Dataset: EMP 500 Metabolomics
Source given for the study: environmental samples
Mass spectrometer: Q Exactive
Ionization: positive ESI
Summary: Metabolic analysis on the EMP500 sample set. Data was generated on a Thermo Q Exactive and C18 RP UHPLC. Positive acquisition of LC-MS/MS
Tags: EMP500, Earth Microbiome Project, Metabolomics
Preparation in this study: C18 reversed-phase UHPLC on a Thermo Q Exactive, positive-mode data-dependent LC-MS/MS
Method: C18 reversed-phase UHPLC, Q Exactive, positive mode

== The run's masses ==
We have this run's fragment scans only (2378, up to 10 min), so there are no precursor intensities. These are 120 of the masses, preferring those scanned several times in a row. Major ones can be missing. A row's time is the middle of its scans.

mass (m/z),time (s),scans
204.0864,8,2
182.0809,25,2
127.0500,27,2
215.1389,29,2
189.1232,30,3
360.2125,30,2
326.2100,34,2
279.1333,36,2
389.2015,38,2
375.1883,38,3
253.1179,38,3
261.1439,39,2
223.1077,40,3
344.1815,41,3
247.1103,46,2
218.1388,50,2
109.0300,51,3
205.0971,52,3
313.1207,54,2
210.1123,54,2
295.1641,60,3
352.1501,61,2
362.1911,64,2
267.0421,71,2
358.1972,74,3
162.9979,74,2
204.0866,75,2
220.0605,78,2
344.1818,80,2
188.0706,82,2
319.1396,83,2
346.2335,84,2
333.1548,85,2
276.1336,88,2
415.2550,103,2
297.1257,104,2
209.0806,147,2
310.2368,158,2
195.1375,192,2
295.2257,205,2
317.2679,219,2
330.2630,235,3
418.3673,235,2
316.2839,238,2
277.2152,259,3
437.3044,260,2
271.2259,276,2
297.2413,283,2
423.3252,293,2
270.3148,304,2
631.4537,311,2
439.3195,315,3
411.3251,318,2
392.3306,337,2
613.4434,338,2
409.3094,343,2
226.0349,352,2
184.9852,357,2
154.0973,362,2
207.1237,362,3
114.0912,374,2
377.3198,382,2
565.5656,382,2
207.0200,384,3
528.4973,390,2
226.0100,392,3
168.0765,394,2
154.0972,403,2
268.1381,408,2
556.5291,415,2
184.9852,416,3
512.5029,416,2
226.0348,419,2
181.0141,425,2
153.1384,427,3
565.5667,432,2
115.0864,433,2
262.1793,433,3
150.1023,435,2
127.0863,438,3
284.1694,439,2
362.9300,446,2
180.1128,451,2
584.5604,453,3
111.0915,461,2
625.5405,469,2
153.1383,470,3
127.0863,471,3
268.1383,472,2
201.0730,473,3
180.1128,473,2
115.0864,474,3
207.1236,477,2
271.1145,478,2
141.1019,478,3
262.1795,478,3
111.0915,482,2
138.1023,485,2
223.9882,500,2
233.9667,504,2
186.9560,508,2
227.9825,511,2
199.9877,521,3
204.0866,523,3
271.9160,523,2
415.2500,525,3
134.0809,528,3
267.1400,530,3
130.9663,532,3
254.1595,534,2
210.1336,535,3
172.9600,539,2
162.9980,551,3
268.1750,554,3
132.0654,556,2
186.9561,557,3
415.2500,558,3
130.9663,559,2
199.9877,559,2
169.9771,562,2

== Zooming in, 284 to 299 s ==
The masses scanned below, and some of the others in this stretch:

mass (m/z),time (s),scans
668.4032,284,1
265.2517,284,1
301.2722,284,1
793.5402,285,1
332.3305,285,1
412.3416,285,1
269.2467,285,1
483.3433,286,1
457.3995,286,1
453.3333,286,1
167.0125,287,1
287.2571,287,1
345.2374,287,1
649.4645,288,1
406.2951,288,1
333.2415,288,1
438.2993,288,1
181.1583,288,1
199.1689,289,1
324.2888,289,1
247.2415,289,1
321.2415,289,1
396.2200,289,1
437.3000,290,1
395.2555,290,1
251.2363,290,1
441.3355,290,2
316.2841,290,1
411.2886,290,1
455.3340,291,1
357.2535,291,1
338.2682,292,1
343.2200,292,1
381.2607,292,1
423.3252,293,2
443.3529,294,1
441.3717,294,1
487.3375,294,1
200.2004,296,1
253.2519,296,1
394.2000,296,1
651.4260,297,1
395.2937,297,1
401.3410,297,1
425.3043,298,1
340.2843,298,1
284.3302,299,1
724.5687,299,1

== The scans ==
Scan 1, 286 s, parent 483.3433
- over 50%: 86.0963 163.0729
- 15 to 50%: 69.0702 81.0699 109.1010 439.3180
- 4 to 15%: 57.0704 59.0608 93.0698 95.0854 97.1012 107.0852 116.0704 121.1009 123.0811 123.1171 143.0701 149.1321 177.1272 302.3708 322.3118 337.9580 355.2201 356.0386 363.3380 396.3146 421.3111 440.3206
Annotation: Small ions: 109.1010 C8H13+, 95.0854 C7H11+, 86.0963 C5H12N+, 81.0699 C6H9+, 69.0702 C5H9+. Often a marker: 86.0963 (leucine or isoleucine immonium); isomers are possible. Formula: undetermined. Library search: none.

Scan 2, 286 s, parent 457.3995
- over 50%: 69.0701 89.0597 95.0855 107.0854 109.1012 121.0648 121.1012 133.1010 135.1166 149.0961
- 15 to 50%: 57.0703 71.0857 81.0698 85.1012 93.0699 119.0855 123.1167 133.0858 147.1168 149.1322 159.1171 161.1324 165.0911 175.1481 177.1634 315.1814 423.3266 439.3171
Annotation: Composition C31H53O2+; not identified further.

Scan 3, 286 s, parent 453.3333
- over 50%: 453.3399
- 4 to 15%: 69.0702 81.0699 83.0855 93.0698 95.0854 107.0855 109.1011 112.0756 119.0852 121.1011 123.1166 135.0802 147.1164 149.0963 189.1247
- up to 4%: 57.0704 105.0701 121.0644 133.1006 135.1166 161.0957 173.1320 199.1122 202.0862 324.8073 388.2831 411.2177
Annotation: Small ions: 121.1011 C9H13+, 107.0855 C8H11+, 95.0854 C7H11+, 81.0699 C6H9+, 69.0702 C5H9+. Ranked ion formulas (unconfirmed): C25H45N2O5+, score 0.21. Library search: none.

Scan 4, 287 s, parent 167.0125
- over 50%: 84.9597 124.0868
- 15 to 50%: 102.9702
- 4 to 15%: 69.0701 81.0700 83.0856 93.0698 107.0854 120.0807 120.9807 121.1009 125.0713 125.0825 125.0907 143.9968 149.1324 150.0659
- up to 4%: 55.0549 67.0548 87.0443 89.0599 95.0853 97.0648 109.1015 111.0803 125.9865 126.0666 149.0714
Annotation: Probably not a sample metabolite as such: calcium adduct ion, CaC5H7N2O2+.

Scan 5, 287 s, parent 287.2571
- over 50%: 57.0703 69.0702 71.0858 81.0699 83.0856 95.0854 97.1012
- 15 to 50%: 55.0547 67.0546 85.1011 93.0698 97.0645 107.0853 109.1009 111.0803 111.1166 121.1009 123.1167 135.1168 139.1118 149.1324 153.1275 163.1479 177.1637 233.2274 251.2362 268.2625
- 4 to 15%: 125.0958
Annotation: Peaks explained: 71.0858 C5H11+, 69.0702 C5H9+, 57.0703 C4H9+. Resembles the [M+H]+ spectrum of 16-hydroxypalmitic acid (O=C(O)CCCCCCCCCCCCCCCO, m/z 273.2424); the precursor differs by +CH2. Formula C17H34O3, [M+H]+. Reads as one more CH2 (methylated form or homolog). The scaffold is a hypothesis.

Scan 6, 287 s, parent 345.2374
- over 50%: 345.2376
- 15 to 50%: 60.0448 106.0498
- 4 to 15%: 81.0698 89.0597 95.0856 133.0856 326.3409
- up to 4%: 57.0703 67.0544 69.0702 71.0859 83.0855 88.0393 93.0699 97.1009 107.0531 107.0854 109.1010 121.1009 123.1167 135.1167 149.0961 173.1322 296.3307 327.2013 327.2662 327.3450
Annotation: Small ions: 106.0498 C3H8NO3+, 95.0856 C7H11+, 89.0597 C4H9O2+, 81.0698 C6H9+, 60.0448 C2H6NO+. Often a marker: 89.0597 (polyethylene glycol unit); isomers are possible. Ranked ion formulas (unconfirmed): C17H33N2O5+, score 0.32. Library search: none.

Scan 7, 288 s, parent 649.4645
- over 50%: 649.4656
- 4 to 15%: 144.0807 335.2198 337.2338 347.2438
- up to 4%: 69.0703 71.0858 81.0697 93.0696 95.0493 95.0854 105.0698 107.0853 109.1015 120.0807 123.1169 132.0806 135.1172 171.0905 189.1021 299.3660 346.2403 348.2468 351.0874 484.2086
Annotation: Small ions: 144.0807 C10H10N+, 123.1169 C9H15+, 120.0807 C8H10N+, 95.0854 C7H11+, 81.0697 C6H9+. Often a marker: 120.0807 (phenylalanine immonium); isomers are possible. Formula: undetermined. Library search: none.

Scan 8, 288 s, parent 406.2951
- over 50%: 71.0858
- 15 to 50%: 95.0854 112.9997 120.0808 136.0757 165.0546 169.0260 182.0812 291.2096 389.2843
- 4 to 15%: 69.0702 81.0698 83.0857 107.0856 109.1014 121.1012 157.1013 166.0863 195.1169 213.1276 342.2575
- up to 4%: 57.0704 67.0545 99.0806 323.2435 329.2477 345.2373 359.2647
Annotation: [M+H]+ of C24H39NO4; a weak lead is Tyr-C15:0, CCCCCCCCCCCCCCC(=O)NC(Cc1ccc(O)cc1)C(=O)O or something close to it.
Structure candidates for C24H39NO4 [M+H]+, most likely first:
  Tyr-C15:0, CCCCCCCCCCCCCCC(=O)NC(Cc1ccc(O)cc1)C(=O)O, p=39%
  other, p=61%

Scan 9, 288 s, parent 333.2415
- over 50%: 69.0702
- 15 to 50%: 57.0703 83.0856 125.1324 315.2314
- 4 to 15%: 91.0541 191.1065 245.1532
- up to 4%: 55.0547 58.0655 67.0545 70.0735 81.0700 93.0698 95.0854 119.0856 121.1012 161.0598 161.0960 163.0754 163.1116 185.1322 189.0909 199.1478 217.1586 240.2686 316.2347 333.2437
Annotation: Precursor loses H2O to 315.2314. Composition C21H33O3+; not identified further. A better scan would help confirm this.

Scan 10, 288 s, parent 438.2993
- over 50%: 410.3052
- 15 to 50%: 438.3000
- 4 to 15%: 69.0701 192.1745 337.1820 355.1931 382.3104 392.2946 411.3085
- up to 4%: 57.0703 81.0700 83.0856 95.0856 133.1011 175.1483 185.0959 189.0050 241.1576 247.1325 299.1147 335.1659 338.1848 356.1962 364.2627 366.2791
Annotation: Precursor loses CO to 410.3052. Small ions: 69.0701 C5H9+. Ranked ion formulas (unconfirmed): C28H40NO3+, score 0.77. If right, neutral C28H39NO3, [M+H]+. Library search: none.

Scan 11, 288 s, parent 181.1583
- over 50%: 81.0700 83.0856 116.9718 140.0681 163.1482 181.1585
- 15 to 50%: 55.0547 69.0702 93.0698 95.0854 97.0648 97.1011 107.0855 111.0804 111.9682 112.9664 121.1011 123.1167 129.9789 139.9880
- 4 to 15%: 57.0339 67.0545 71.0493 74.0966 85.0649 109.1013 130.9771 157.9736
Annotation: Composition C12H21O+; not identified further.

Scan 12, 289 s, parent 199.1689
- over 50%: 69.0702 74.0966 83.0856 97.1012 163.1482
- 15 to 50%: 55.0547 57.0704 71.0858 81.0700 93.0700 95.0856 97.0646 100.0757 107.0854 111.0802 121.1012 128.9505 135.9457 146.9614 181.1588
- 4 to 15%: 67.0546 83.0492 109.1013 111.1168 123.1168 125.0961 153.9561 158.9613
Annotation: Assigned product ions: 163.1482 C12H19+, 107.0854 C8H11+, 97.1012 C7H13+, 83.0856 C6H11+, 69.0702 C5H9+, 55.0547 C4H7+. Composition C12H23O2+; not identified further.

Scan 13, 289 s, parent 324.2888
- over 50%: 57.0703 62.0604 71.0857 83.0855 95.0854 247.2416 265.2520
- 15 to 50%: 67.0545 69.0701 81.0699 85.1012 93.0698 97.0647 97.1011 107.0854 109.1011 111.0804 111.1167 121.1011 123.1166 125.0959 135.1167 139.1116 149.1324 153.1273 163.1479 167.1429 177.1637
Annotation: Fragments are those of a N-acylethanolamine. Mass fits NAE 18:2, C20H37NO2, as [M+H]+. The chain is known only by its carbons and double bonds.

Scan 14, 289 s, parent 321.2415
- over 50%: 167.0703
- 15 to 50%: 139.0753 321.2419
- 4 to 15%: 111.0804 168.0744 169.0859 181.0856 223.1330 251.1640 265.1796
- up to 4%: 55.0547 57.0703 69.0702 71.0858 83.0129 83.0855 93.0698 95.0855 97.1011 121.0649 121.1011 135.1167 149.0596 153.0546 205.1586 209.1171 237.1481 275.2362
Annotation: Best ion formula, uncertain: C20H33O3+.

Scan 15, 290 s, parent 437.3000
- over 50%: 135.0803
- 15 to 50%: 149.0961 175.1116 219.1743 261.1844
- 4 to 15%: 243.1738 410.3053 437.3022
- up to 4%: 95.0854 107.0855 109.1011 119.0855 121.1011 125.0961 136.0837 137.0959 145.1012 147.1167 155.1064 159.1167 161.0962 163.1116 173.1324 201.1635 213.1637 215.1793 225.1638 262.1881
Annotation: Best ion formula, uncertain: C27H42NaO3+. Another ion of the same compound would help confirm this.

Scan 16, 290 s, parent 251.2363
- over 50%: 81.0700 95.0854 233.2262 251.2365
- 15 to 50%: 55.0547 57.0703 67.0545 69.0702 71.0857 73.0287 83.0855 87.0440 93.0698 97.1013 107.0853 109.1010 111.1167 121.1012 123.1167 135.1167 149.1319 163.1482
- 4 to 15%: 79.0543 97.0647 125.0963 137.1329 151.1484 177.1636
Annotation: Appears at about the same time as scan 5, and together they fit one molecule, C17H34O3, as [M+H]+ there and [M+H-2H2O]+ here. The ion is then C17H31O+.

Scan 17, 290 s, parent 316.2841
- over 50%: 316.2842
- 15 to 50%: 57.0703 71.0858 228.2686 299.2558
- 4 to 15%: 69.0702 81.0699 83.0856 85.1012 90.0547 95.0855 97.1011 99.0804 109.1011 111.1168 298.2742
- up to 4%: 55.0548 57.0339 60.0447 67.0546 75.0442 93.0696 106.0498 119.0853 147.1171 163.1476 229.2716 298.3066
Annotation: C18H38NO3+; most likely C18H37NO3 as [M+H]+. No structure assigned.
Structure candidates for C18H37NO3 [M+H]+, most likely first:
  CCCCCCCCCCCCCCCNC(=O)C(O)CO (in silico), p=20%
  other, p=80%

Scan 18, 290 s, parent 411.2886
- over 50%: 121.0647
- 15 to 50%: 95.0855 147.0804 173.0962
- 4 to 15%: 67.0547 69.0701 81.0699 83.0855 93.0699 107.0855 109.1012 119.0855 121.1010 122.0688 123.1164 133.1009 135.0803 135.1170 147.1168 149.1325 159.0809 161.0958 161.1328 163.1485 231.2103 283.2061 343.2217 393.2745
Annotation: Peaks explained: 147.0804 C10H11O+, 121.0647 C8H9O+. Composition C27H39O3+; not identified further. Likely class: Steroids and steroid derivatives.

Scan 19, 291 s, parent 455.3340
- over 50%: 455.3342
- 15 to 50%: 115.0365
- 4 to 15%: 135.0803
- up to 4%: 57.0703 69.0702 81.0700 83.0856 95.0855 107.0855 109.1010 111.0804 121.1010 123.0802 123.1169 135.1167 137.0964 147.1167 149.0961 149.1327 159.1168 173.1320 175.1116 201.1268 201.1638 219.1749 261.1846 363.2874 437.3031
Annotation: C24H48NaO6+; most likely C24H48O6 as [M+Na]+. No structure assigned.

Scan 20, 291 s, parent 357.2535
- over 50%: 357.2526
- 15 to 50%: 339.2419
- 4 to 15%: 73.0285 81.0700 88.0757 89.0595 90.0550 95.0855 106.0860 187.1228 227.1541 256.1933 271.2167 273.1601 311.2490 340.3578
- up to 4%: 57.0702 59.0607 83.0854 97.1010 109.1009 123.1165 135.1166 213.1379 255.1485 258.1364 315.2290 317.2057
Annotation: Best ion formula, uncertain: C22H33N2O2+.

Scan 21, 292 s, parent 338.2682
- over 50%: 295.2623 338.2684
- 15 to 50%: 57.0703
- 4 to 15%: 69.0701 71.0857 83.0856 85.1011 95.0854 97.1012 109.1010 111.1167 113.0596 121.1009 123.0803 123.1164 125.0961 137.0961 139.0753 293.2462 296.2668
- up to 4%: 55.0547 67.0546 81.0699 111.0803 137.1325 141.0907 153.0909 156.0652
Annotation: Elutes with scan 17, and the two masses fit one molecule, C18H37NO3, as [M+H]+ there and [M+Na]+ here. Without that clue: Composition C20H36NO3+; not identified further.

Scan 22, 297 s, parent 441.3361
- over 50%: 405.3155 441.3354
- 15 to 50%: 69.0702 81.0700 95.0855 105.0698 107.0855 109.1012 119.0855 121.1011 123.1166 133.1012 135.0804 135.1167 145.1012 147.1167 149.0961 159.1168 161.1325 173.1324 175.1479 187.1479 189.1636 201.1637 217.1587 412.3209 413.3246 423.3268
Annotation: Composition C29H45O3+; not identified further.

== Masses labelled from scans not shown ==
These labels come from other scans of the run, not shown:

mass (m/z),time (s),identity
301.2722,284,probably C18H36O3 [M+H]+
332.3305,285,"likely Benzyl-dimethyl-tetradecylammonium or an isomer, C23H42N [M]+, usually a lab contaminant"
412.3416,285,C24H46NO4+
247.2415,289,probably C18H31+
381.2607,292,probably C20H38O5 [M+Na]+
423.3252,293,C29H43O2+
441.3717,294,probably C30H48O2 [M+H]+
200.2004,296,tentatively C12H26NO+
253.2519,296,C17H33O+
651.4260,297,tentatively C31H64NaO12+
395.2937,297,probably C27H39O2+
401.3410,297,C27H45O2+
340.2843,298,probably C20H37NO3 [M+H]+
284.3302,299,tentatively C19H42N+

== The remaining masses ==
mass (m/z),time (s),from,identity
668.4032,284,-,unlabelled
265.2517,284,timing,probably [M+H-2H2O]+ of the molecule that gives 301.2722 (C18H36O3)
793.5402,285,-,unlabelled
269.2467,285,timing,probably [M+H-H2O]+ of the molecule that gives 287.2571 (C17H34O3)
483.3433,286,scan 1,unlabelled
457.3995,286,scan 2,C31H53O2+
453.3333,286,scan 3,unlabelled
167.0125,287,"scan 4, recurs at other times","probably a calcium adduct ion (perhaps background, or a peak's tail)"
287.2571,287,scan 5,probably C17H34O3 [M+H]+
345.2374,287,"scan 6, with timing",probably [M+2Na-H]+ of the molecule that gives 301.2722 (C18H36O3)
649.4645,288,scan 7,unlabelled
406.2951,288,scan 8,"tentatively Tyr-C15:0 or an isomer, C24H39NO4 [M+H]+"
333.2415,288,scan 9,probably C21H33O3+
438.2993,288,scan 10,unlabelled
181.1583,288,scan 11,C12H21O+
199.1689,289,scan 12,C12H23O2+
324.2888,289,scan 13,"NAE 18:2, C20H37NO2 [M+H]+"
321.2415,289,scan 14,tentatively C20H33O3+
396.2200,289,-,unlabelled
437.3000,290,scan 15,tentatively C27H42NaO3+
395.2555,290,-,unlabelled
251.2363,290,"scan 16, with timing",probably [M+H-2H2O]+ of the molecule that gives 287.2571 (C17H34O3)
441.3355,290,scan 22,C29H45O3+
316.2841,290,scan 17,probably C18H37NO3 [M+H]+
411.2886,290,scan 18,C27H39O3+
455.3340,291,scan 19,probably C24H48O6 [M+Na]+
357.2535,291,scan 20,tentatively C22H33N2O2+
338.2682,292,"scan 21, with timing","C20H36NO3+, though it may just be [M+Na]+ of the molecule that gives 316.2841 (C18H37NO3)"
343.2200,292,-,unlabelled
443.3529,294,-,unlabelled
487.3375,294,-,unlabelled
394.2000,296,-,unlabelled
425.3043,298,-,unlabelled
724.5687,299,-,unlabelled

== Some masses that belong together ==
- At 284 s, 3 masses probably come from one molecule, C18H36O3: 301.2722 [M+H]+, 265.2517 [M+H-2H2O]+ and 345.2374 [M+2Na-H]+.
- At 287 s, 3 masses probably come from one molecule, C17H34O3: 287.2571 [M+H]+, 269.2467 [M+H-H2O]+ and 251.2363 [M+H-2H2O]+.